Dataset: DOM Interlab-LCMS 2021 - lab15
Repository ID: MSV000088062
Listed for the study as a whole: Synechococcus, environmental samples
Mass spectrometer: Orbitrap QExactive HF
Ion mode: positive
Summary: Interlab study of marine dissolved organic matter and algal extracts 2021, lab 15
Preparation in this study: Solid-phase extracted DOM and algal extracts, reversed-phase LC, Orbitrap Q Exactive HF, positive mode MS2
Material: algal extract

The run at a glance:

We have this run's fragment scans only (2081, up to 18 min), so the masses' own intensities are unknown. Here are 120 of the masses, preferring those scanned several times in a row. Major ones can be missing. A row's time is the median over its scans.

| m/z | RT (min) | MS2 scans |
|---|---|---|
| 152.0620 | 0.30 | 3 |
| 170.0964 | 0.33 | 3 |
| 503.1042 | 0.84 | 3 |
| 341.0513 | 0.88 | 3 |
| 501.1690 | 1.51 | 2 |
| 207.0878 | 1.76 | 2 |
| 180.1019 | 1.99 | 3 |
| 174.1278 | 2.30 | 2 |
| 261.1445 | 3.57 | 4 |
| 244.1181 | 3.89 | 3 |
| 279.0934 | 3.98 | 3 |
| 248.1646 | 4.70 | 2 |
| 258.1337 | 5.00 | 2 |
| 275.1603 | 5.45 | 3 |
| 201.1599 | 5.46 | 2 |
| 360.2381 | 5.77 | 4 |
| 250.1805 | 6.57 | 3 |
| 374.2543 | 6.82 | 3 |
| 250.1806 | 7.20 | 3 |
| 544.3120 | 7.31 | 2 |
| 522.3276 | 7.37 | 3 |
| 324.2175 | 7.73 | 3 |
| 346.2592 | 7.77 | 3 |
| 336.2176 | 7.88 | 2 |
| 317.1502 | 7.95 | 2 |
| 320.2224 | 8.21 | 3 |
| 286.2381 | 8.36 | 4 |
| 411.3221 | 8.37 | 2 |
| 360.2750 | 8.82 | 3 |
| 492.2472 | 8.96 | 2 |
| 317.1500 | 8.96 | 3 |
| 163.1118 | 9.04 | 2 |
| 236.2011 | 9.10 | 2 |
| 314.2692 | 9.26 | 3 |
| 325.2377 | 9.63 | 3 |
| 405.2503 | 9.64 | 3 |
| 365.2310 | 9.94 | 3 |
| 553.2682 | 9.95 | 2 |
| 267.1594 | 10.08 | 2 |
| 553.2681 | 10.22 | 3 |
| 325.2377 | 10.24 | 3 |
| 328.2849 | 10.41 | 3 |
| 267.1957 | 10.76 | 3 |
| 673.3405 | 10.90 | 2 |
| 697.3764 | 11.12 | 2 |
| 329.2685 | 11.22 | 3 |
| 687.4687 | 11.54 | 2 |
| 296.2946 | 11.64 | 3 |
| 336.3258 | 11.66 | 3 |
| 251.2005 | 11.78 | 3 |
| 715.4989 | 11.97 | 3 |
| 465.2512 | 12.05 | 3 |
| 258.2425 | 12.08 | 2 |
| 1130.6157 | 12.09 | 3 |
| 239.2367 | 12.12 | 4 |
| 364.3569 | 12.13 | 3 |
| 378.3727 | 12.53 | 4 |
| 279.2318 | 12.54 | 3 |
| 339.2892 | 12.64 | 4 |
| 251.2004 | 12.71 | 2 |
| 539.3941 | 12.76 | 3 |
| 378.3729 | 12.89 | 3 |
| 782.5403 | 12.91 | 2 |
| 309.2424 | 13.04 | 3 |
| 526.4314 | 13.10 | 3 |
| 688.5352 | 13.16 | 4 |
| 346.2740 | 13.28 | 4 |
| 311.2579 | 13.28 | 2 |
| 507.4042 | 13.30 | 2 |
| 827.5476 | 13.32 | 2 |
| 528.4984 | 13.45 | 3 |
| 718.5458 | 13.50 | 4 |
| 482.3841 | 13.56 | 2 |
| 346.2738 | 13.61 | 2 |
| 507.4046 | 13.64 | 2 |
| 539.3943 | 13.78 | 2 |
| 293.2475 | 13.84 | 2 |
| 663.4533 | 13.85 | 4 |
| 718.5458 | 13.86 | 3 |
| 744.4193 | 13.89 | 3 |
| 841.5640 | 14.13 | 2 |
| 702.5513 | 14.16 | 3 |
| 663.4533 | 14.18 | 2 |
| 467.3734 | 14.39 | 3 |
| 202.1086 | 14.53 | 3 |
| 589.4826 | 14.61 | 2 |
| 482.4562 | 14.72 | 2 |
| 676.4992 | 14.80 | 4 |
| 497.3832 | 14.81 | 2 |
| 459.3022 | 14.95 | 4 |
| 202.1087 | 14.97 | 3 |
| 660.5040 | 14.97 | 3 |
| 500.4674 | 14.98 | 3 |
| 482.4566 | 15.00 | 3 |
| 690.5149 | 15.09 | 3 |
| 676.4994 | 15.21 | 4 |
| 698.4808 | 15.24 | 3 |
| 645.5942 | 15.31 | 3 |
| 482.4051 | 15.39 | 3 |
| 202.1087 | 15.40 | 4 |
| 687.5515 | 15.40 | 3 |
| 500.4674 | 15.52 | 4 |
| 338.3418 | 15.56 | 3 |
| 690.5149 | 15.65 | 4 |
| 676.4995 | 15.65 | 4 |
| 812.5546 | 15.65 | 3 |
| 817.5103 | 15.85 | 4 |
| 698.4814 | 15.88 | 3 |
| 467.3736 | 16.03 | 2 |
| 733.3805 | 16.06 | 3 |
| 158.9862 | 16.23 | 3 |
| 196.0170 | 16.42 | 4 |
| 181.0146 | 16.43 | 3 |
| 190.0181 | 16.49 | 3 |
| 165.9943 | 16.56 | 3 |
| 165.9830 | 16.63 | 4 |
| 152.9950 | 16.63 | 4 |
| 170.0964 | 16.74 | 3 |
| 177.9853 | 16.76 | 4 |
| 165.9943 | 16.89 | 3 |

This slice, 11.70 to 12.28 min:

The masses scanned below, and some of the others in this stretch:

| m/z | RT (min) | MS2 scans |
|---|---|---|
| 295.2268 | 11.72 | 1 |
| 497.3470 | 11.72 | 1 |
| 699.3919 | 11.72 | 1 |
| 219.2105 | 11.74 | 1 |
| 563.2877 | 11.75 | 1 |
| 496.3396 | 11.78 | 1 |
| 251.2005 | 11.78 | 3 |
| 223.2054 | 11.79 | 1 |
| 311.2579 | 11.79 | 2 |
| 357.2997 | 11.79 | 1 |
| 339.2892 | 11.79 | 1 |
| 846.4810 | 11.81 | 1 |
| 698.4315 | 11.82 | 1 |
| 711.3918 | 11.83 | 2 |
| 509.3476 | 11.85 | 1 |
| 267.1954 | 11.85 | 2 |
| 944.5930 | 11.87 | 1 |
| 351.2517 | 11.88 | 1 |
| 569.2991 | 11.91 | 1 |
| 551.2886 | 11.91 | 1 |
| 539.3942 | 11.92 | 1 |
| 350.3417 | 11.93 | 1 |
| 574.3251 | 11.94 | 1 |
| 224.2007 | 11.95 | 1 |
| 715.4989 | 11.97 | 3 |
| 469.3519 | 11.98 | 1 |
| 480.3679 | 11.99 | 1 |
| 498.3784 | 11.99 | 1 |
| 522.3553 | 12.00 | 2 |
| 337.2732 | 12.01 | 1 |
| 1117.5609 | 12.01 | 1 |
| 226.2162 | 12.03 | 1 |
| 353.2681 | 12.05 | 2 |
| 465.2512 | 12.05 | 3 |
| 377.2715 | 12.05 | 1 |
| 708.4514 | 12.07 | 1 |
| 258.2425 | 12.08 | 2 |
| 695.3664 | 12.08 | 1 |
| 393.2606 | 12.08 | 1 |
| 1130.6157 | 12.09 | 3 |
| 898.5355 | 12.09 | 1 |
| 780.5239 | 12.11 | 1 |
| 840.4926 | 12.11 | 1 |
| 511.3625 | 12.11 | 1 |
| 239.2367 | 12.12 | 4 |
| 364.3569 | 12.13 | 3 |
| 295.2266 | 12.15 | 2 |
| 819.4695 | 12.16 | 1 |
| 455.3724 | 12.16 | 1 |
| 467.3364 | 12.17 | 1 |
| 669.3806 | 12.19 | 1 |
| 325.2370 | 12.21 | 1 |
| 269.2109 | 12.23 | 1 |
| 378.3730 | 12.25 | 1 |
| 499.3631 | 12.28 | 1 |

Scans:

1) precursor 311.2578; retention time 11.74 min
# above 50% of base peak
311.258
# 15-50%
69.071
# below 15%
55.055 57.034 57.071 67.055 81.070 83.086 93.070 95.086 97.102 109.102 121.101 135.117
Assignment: Composition C19H35O3+; not identified further. (p = 1.00). Likely class: Glycerolipids.
Peak formulas, by exact mass: m/z 55.055 C4H7+; m/z 57.034 C3H5O+; m/z 57.071 C4H9+; m/z 67.055 C5H7+; m/z 69.071 C5H9+; m/z 81.070 C6H9+; m/z 83.086 C6H11+; m/z 93.070 C7H9+; m/z 95.086 C7H11+; m/z 97.102 C7H13+; m/z 109.102 C8H13+; m/z 121.101 C9H13+ loss of C10H22O3; m/z 135.117 C10H15+ loss of C9H20O3; m/z 311.258 precursor

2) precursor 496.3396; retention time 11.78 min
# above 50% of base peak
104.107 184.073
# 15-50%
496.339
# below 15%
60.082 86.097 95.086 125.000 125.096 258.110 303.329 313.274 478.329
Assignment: lysophosphatidylcholine; LPC 16:0; C24H50NO7P; [M+H]+.
Peak formulas, by exact mass: m/z 86.097 C5H12N+; m/z 104.107 C5H14NO+; m/z 125.000 C2H6O4P+; m/z 184.073 C5H15NO4P+; m/z 478.329 C24H49NO6P+ loss of H2O; m/z 496.339 precursor

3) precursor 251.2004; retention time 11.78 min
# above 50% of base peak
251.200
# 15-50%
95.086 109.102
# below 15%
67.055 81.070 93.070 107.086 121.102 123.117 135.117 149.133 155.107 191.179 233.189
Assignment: Composition C16H27O2+; not identified further. (p = 1.00). Likely class: Fatty Acyls.
Peak formulas, by exact mass: m/z 67.055 C5H7+ loss of C11H20O2; m/z 81.070 C6H9+ loss of C10H18O2; m/z 93.070 C7H9+ loss of C9H18O2; m/z 95.086 C7H11+ loss of C9H16O2; m/z 107.086 C8H11+ loss of C8H16O2; m/z 109.102 C8H13+ loss of C8H14O2; m/z 121.102 C9H13+ loss of C7H14O2; m/z 123.117 C9H15+ loss of C7H12O2; m/z 135.117 C10H15+ loss of C6H12O2; m/z 149.133 C11H17+ loss of C5H10O2; m/z 155.107 C9H15O2+ loss of C7H12; m/z 191.179 C14H23+ loss of C2H4O2; m/z 251.200 precursor

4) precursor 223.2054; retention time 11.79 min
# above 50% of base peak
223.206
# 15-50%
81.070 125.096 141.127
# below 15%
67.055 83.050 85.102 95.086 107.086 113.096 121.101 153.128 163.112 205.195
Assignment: Ion C15H27O+, likely [M+H]+ of C15H26O; structure open. (p = 0.94).
Peak formulas, by exact mass: m/z 67.055 C5H7+ loss of C10H20O; m/z 81.070 C6H9+ loss of C9H18O; m/z 83.050 C5H7O+ loss of C10H20; m/z 85.102 C6H13+ loss of C9H14O; m/z 95.086 C7H11+ loss of C8H16O; m/z 107.086 C8H11+ loss of C7H16O; m/z 113.096 C7H13O+ loss of C8H14; m/z 121.101 C9H13+ loss of C6H14O; m/z 125.096 C8H13O+ loss of C7H14; m/z 141.127 C9H17O+ loss of C6H10; m/z 153.128 C10H17O+ loss of C5H10; m/z 205.195 C15H25+ loss of H2O; m/z 223.206 precursor

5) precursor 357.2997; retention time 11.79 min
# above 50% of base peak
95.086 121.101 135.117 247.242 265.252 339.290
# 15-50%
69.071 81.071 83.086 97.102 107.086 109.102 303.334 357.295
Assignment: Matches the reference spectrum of MG 18:1: C21H40O4, ion [M+H]+. Class: monoacylglycerol.
Peak formulas, by exact mass: m/z 69.071 C5H9+; m/z 81.071 C6H9+; m/z 83.086 C6H11+; m/z 95.086 C7H11+; m/z 97.102 C7H13+; m/z 107.086 C8H11+; m/z 109.102 C8H13+; m/z 121.101 C9H13+; m/z 135.117 C10H15+; m/z 247.242 C18H31+; m/z 265.252 C18H33O+ loss of C3H8O3; m/z 339.290 C21H39O3+ loss of H2O

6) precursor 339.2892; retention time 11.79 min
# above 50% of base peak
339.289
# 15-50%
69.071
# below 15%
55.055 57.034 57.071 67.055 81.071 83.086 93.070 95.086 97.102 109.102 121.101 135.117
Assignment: Appears at about the same time as scan 5, and together they fit one molecule, C21H40O4, as [M+H]+ there and [M+H-H2O]+ here. That would make the ion C21H39O3+.
Peak formulas, by exact mass: m/z 55.055 C4H7+; m/z 57.034 C3H5O+; m/z 57.071 C4H9+; m/z 67.055 C5H7+; m/z 69.071 C5H9+; m/z 81.071 C6H9+; m/z 83.086 C6H11+; m/z 93.070 C7H9+; m/z 95.086 C7H11+; m/z 97.102 C7H13+; m/z 109.102 C8H13+; m/z 121.101 C9H13+; m/z 135.117 C10H15+; m/z 339.289 precursor

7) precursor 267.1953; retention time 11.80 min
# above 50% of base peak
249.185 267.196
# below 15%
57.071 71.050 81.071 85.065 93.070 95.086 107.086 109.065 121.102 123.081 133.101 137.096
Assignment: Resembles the [M+H-2H2O]+ spectrum of FA 18:2;O3 (m/z 293.2111); the precursor differs by -C2H2. 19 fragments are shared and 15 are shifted. That gives C16H27O3+. The formula is firmer than the structure.
Peak formulas, by exact mass: m/z 57.071 C4H9+; m/z 71.050 C4H7O+ loss of C12H20O2; m/z 81.071 C6H9+ loss of C10H18O3; m/z 93.070 C7H9+ loss of C9H18O3; m/z 95.086 C7H11+ loss of C9H16O3; m/z 107.086 C8H11+ loss of C8H16O3; m/z 109.065 C7H9O+ loss of C9H18O2; m/z 121.102 C9H13+ loss of C7H14O3; m/z 123.081 C8H11O+ loss of C8H16O2; m/z 133.101 C10H13+ loss of C6H14O3; m/z 137.096 C9H13O+ loss of C7H14O2; m/z 249.185 C16H25O2+ loss of H2O; m/z 267.196 precursor

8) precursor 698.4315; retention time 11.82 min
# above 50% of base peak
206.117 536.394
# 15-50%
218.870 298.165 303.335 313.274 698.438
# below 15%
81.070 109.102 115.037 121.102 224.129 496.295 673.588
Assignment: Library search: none. Formula: undetermined. Small ions: 121.102 C9H13+, 109.102 C8H13+, 81.070 C6H9+.

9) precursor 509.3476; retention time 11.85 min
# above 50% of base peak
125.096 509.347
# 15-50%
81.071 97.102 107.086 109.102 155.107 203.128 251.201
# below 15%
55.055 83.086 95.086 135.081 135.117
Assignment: Best ion formula, uncertain: C29H49O7+. (p = 0.61).
Peak formulas, by exact mass: m/z 55.055 C4H7+; m/z 81.071 C6H9+; m/z 83.086 C6H11+; m/z 95.086 C7H11+; m/z 97.102 C7H13+; m/z 107.086 C8H11+; m/z 109.102 C8H13+; m/z 125.096 C8H13O+; m/z 135.081 C9H11O+; m/z 135.117 C10H15+; m/z 155.107 C9H15O2+; m/z 203.128 C10H19O4+; m/z 251.201 C16H27O2+; m/z 509.347 precursor

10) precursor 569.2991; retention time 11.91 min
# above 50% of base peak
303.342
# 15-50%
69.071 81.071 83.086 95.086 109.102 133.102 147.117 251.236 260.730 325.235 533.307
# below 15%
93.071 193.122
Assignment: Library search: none. Formula: undetermined. Small ions: 147.117 C11H15+, 133.102 C10H13+, 109.102 C8H13+, 95.086 C7H11+, 93.071 C7H9+, 81.071 C6H9+.

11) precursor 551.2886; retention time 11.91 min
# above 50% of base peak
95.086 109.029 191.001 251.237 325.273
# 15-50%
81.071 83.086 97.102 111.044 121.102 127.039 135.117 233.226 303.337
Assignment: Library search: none. Formula: undetermined. Small ions: 135.117 C10H15+, 127.039 C6H7O3+, 121.102 C9H13+, 111.044 C6H7O2+, 109.029 C6H5O2+, 97.102 C7H13+, 95.086 C7H11+, 83.086 C6H11+, 81.071 C6H9+.

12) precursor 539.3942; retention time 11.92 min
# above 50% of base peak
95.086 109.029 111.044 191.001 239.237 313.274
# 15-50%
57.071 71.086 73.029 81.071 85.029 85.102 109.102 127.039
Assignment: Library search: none. Ranked ion formulas (unconfirmed): C31H55O7+, score 0.81. The first would be C31H54O7 as [M+H]+. Assuming C31H55O7+: assigned product ions: 313.274 C19H37O3+, 239.237 C16H31O+, 127.039 C6H7O3+, 111.044 C6H7O2+, 109.102 C8H13+, 109.029 C6H5O2+, 95.086 C7H11+, 85.102 C6H13+, 85.029 C4H5O2+, 81.071 C6H9+, 73.029 C3H5O2+, 71.086 C5H11+, 57.071 C4H9+.

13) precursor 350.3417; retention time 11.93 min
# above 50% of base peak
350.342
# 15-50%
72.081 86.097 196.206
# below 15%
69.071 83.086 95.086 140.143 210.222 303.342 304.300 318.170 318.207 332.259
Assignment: Best ion formula, uncertain: C23H44NO+. (p = 0.80).
Peak formulas, by exact mass: m/z 69.071 C5H9+; m/z 72.081 C4H10N+; m/z 83.086 C6H11+; m/z 86.097 C5H12N+; m/z 95.086 C7H11+; m/z 140.143 C9H18N+; m/z 196.206 C13H26N+ loss of C10H18O; m/z 210.222 C14H28N+ loss of C9H16O; m/z 304.300 C21H38N+ loss of C2H6O; m/z 350.342 precursor

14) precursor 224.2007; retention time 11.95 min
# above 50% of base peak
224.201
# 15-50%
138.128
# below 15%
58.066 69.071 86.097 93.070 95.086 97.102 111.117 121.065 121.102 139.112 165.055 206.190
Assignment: Composition C14H26NO+; not identified further. (p = 1.00).
Peak formulas, by exact mass: m/z 86.097 C5H12N+ loss of C9H14O; m/z 93.070 C7H9+ loss of C7H17NO; m/z 95.086 C7H11+ loss of C7H15NO; m/z 121.065 C8H9O+; m/z 121.102 C9H13+ loss of C5H13NO; m/z 138.128 C9H16N+ loss of C5H10O; m/z 206.190 C14H24N+ loss of H2O; m/z 224.201 precursor

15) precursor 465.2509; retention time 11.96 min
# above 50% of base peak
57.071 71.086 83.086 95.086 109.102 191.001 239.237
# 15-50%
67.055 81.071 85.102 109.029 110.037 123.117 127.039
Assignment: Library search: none. Formula: undetermined. Small ions: 127.039 C6H7O3+, 123.117 C9H15+, 109.102 C8H13+, 109.029 C6H5O2+, 95.086 C7H11+, 85.102 C6H13+, 83.086 C6H11+, 81.071 C6H9+, 71.086 C5H11+, 67.055 C5H7+.

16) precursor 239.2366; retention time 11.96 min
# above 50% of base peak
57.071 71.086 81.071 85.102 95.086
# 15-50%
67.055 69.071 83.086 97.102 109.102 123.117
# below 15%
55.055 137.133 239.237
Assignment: Composition C16H31O+; not identified further. (p = 1.00). Likely class: Fatty Acyls.
Peak formulas, by exact mass: m/z 55.055 C4H7+ loss of C12H24O; m/z 57.071 C4H9+ loss of C12H22O; m/z 67.055 C5H7+ loss of C11H24O; m/z 69.071 C5H9+ loss of C11H22O; m/z 71.086 C5H11+ loss of C11H20O; m/z 81.071 C6H9+ loss of C10H22O; m/z 83.086 C6H11+ loss of C10H20O; m/z 85.102 C6H13+ loss of C10H18O; m/z 95.086 C7H11+ loss of C9H20O; m/z 97.102 C7H13+ loss of C9H18O; m/z 109.102 C8H13+ loss of C8H18O; m/z 123.117 C9H15+ loss of C7H16O; m/z 137.133 C10H17+ loss of C6H14O; m/z 239.237 precursor

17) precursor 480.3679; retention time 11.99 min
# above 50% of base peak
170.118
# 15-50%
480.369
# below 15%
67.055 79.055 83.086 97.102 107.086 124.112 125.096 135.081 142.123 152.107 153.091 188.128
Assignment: Composition C28H50NO5+; not identified further. (p = 0.93).
Peak formulas, by exact mass: m/z 67.055 C5H7+; m/z 83.086 C6H11+; m/z 97.102 C7H13+; m/z 107.086 C8H11+; m/z 124.112 C8H14N+; m/z 125.096 C8H13O+; m/z 135.081 C9H11O+; m/z 142.123 C8H16NO+; m/z 153.091 C9H13O2+; m/z 170.118 C9H16NO2+; m/z 188.128 C9H18NO3+; m/z 480.369 precursor

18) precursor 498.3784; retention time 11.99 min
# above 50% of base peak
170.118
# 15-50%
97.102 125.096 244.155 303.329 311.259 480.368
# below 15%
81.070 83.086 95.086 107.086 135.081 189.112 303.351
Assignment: Ion C28H52NO6+, likely [M+H]+ of C28H51NO6; structure open. (p = 0.95). Likely class: Glycerolipids.
Peak formulas, by exact mass: m/z 81.070 C6H9+; m/z 83.086 C6H11+; m/z 95.086 C7H11+; m/z 97.102 C7H13+; m/z 107.086 C8H11+; m/z 125.096 C8H13O+; m/z 135.081 C9H11O+; m/z 170.118 C9H16NO2+; m/z 189.112 C9H17O4+; m/z 244.155 C12H22NO4+; m/z 311.259 C19H35O3+ loss of C9H17NO3; m/z 480.368 C28H50NO5+ loss of H2O
Chance of each structure for C28H51NO6 [M+H]+: CCCCCCC=CCCCCCCCC(=O)OC(CO)COC(=O)CCCCCCCC(N)=O (in silico) (0.09); CCCCCCC=CCCCCCCCC(=O)OCC(O)COC(=O)CCCCCCCC(N)=O (in silico) (0.04); not listed (0.87)

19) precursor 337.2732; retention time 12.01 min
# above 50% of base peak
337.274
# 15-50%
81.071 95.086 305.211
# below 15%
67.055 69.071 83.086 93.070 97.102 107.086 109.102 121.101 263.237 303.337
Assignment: Composition C21H37O3+; not identified further. (p = 0.99).
Peak formulas, by exact mass: m/z 67.055 C5H7+; m/z 69.071 C5H9+; m/z 81.071 C6H9+; m/z 83.086 C6H11+; m/z 93.070 C7H9+; m/z 95.086 C7H11+; m/z 97.102 C7H13+; m/z 107.086 C8H11+; m/z 109.102 C8H13+; m/z 121.101 C9H13+; m/z 263.237 C18H31O+ loss of C3H6O2; m/z 337.274 precursor

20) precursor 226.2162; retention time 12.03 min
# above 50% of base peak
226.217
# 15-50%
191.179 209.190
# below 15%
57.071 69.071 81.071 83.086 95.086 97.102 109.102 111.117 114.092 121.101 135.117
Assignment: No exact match. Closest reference: FA 18:1 amide ([M+H]+ 282.2791), shifted by -56.0626 (-C4H8). (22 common, 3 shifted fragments) So [M+H]+ of C14H27NO. Reads as C4H8 fewer (shorter chain). The link is tentative.
Peak formulas, by exact mass: m/z 57.071 C4H9+ loss of C10H19NO; m/z 69.071 C5H9+ loss of C9H19NO; m/z 81.071 C6H9+ loss of C8H19NO; m/z 83.086 C6H11+ loss of C8H17NO; m/z 95.086 C7H11+ loss of C7H17NO; m/z 97.102 C7H13+ loss of C7H15NO; m/z 109.102 C8H13+ loss of C6H15NO; m/z 111.117 C8H15+ loss of C6H13NO; m/z 114.092 C6H12NO+ loss of C8H16; m/z 121.101 C9H13+; m/z 191.179 C14H23+ loss of H2O + NH3; m/z 209.190 C14H25O+ loss of NH3; m/z 226.217 precursor

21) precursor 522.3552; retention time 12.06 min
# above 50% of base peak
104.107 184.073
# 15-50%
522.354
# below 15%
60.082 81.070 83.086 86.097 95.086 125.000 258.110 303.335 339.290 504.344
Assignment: lysophosphatidylcholine; LPC 18:1; C26H52NO7P; [M+H]+.
Peak formulas, by exact mass: m/z 86.097 C5H12N+; m/z 104.107 C5H14NO+; m/z 184.073 C5H15NO4P+; m/z 504.344 C26H51NO6P+ loss of H2O; m/z 522.354 precursor

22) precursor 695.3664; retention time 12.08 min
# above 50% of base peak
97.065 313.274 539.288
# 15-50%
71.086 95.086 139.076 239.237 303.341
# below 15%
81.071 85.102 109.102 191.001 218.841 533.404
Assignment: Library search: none. Ranked ion formulas (unconfirmed): C33H59O13S+, score 0.48. Small ions: 109.102 C8H13+, 97.065 C6H9O+, 95.086 C7H11+, 85.102 C6H13+, 81.071 C6H9+.

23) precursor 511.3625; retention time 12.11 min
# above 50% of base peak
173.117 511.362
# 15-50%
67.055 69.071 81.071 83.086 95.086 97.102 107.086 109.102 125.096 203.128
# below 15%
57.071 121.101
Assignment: Level 4: C29H51O7+.
Peak formulas, by exact mass: m/z 57.071 C4H9+; m/z 67.055 C5H7+; m/z 69.071 C5H9+; m/z 81.071 C6H9+; m/z 83.086 C6H11+; m/z 95.086 C7H11+; m/z 97.102 C7H13+; m/z 107.086 C8H11+; m/z 109.102 C8H13+; m/z 121.101 C9H13+; m/z 125.096 C8H13O+; m/z 173.117 C9H17O3+; m/z 203.128 C10H19O4+; m/z 511.362 precursor

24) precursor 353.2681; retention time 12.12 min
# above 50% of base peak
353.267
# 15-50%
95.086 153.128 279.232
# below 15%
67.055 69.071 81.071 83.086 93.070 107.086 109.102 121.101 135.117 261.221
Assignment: Best formula C21H36O4 as [M+H]+; not identified further.
Peak formulas, by exact mass: m/z 67.055 C5H7+; m/z 69.071 C5H9+; m/z 81.071 C6H9+; m/z 83.086 C6H11+; m/z 93.070 C7H9+; m/z 95.086 C7H11+; m/z 107.086 C8H11+; m/z 109.102 C8H13+; m/z 121.101 C9H13+; m/z 135.117 C10H15+; m/z 153.128 C10H17O+; m/z 261.221 C18H29O+ loss of C3H8O3; m/z 279.232 C18H31O2+ loss of C3H6O2; m/z 353.267 precursor

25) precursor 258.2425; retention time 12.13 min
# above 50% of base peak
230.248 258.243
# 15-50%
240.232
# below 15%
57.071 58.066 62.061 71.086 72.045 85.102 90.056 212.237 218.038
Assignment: Ion C15H32NO2+, likely [M+H]+ of C15H31NO2; structure open. (p = 0.93).
Peak formulas, by exact mass: m/z 57.071 C4H9+; m/z 72.045 C3H6NO+ loss of C12H26O; m/z 212.237 C14H30N+ loss of CH2O2; m/z 230.248 C14H32NO+ loss of CO; m/z 240.232 C15H30NO+ loss of H2O; m/z 258.243 precursor

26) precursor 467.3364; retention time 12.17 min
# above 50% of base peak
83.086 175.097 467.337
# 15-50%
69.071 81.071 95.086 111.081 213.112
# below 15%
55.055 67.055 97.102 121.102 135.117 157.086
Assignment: Best ion formula, uncertain: C27H47O6+. (p = 0.65).
Peak formulas, by exact mass: m/z 55.055 C4H7+; m/z 67.055 C5H7+; m/z 69.071 C5H9+; m/z 81.071 C6H9+; m/z 83.086 C6H11+; m/z 95.086 C7H11+; m/z 97.102 C7H13+; m/z 111.081 C7H11O+; m/z 121.102 C9H13+; m/z 135.117 C10H15+; m/z 157.086 C8H13O3+; m/z 175.097 C8H15O4+; m/z 213.112 C11H17O4+; m/z 467.337 precursor

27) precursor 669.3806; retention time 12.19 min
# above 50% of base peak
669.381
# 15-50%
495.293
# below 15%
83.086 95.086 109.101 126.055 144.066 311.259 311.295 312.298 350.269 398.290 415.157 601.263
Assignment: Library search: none. Formula: undetermined. Small ions: 144.066 C6H10NO3+, 126.055 C6H8NO2+, 109.101 C8H13+, 95.086 C7H11+, 83.086 C6H11+.

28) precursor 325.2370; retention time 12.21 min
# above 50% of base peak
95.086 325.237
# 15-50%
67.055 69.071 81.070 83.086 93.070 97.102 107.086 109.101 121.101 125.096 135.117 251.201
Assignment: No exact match. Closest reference: MG 16:1 ([M+H-H2O]+ 311.2581), shifted by +13.9793 (+O -H2). 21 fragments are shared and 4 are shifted. That gives C19H33O4+. Treat the relationship as a lead only.
Peak formulas, by exact mass: m/z 67.055 C5H7+; m/z 69.071 C5H9+; m/z 81.070 C6H9+; m/z 83.086 C6H11+; m/z 93.070 C7H9+; m/z 95.086 C7H11+; m/z 97.102 C7H13+; m/z 107.086 C8H11+; m/z 109.101 C8H13+; m/z 121.101 C9H13+; m/z 125.096 C8H13O+; m/z 135.117 C10H15+ loss of C9H18O4; m/z 251.201 C16H27O2+ loss of C3H6O2; m/z 325.237 precursor

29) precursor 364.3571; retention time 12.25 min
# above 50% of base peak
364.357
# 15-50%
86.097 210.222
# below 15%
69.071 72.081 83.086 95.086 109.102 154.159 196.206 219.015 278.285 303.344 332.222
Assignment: Best ion formula, uncertain: C24H46NO+. (p = 0.84).
Peak formulas, by exact mass: m/z 69.071 C5H9+; m/z 72.081 C4H10N+; m/z 86.097 C5H12N+; m/z 196.206 C13H26N+ loss of C11H20O; m/z 210.222 C14H28N+ loss of C10H18O; m/z 364.357 precursor

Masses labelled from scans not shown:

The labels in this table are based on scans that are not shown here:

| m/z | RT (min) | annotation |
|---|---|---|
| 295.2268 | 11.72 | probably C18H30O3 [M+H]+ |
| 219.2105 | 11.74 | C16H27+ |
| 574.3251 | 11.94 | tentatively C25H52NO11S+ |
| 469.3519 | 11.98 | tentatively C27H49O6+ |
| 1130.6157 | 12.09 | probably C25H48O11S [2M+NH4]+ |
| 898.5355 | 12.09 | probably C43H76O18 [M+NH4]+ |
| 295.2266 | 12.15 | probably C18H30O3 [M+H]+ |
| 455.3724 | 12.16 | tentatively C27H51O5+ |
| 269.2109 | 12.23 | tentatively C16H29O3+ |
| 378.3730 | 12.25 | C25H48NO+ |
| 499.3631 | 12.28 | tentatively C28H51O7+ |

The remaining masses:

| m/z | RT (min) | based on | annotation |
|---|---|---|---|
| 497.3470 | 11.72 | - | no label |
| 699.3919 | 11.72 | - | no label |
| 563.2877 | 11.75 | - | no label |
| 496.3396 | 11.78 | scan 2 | LPC 16:0, C24H50NO7P [M+H]+ |
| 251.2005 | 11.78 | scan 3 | C16H27O2+ |
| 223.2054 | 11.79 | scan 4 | probably C15H26O [M+H]+ |
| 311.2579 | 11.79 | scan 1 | C19H35O3+ |
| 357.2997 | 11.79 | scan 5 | putatively MG 18:1, C21H40O4 [M+H]+ |
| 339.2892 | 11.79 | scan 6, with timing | probably [M+H-H2O]+ of the molecule that gives 357.2997 (putatively MG 18:1) |
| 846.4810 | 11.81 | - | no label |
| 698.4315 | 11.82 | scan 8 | no label |
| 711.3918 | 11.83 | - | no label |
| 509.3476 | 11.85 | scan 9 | tentatively C29H49O7+ |
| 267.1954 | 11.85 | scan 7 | C16H27O3+ |
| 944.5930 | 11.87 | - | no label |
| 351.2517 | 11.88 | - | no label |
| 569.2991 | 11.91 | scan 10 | no label |
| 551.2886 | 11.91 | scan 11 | no label |
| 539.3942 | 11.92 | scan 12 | no label |
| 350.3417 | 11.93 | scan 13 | tentatively C23H44NO+ |
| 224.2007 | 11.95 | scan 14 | C14H26NO+ |
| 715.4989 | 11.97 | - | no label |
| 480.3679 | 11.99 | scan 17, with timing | probably [M+H-H2O]+ of the molecule that gives 498.3784 (C28H51NO6) |
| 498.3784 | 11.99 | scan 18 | probably C28H51NO6 [M+H]+ |
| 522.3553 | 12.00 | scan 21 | LPC 18:1, C26H52NO7P [M+H]+ |
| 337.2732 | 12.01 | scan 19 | C21H37O3+ |
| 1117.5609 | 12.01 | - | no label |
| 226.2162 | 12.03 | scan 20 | probably C14H27NO [M+H]+ |
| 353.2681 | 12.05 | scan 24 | probably C21H36O4 [M+H]+ |
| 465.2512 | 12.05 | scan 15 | no label |
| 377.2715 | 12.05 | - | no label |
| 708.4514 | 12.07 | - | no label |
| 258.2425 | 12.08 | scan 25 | probably C15H31NO2 [M+H]+ |
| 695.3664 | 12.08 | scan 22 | no label |
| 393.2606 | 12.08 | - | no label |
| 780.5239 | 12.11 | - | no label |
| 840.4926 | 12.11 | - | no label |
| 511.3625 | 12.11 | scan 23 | C29H51O7+ |
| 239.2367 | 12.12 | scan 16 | C16H31O+ |
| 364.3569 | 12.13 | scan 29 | tentatively C24H46NO+ |
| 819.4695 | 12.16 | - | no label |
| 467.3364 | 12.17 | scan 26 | tentatively C27H47O6+ |
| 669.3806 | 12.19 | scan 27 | no label |
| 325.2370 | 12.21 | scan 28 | C19H33O4+ |

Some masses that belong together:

- At 11.79 min, 2 masses probably come from one molecule, putatively MG 18:1 (C21H40O4): 357.2997 [M+H]+ and 339.2892 [M+H-H2O]+.
- At 11.99 min, 2 masses probably come from one molecule, C28H51NO6: 498.3784 [M+H]+ and 480.3679 [M+H-H2O]+.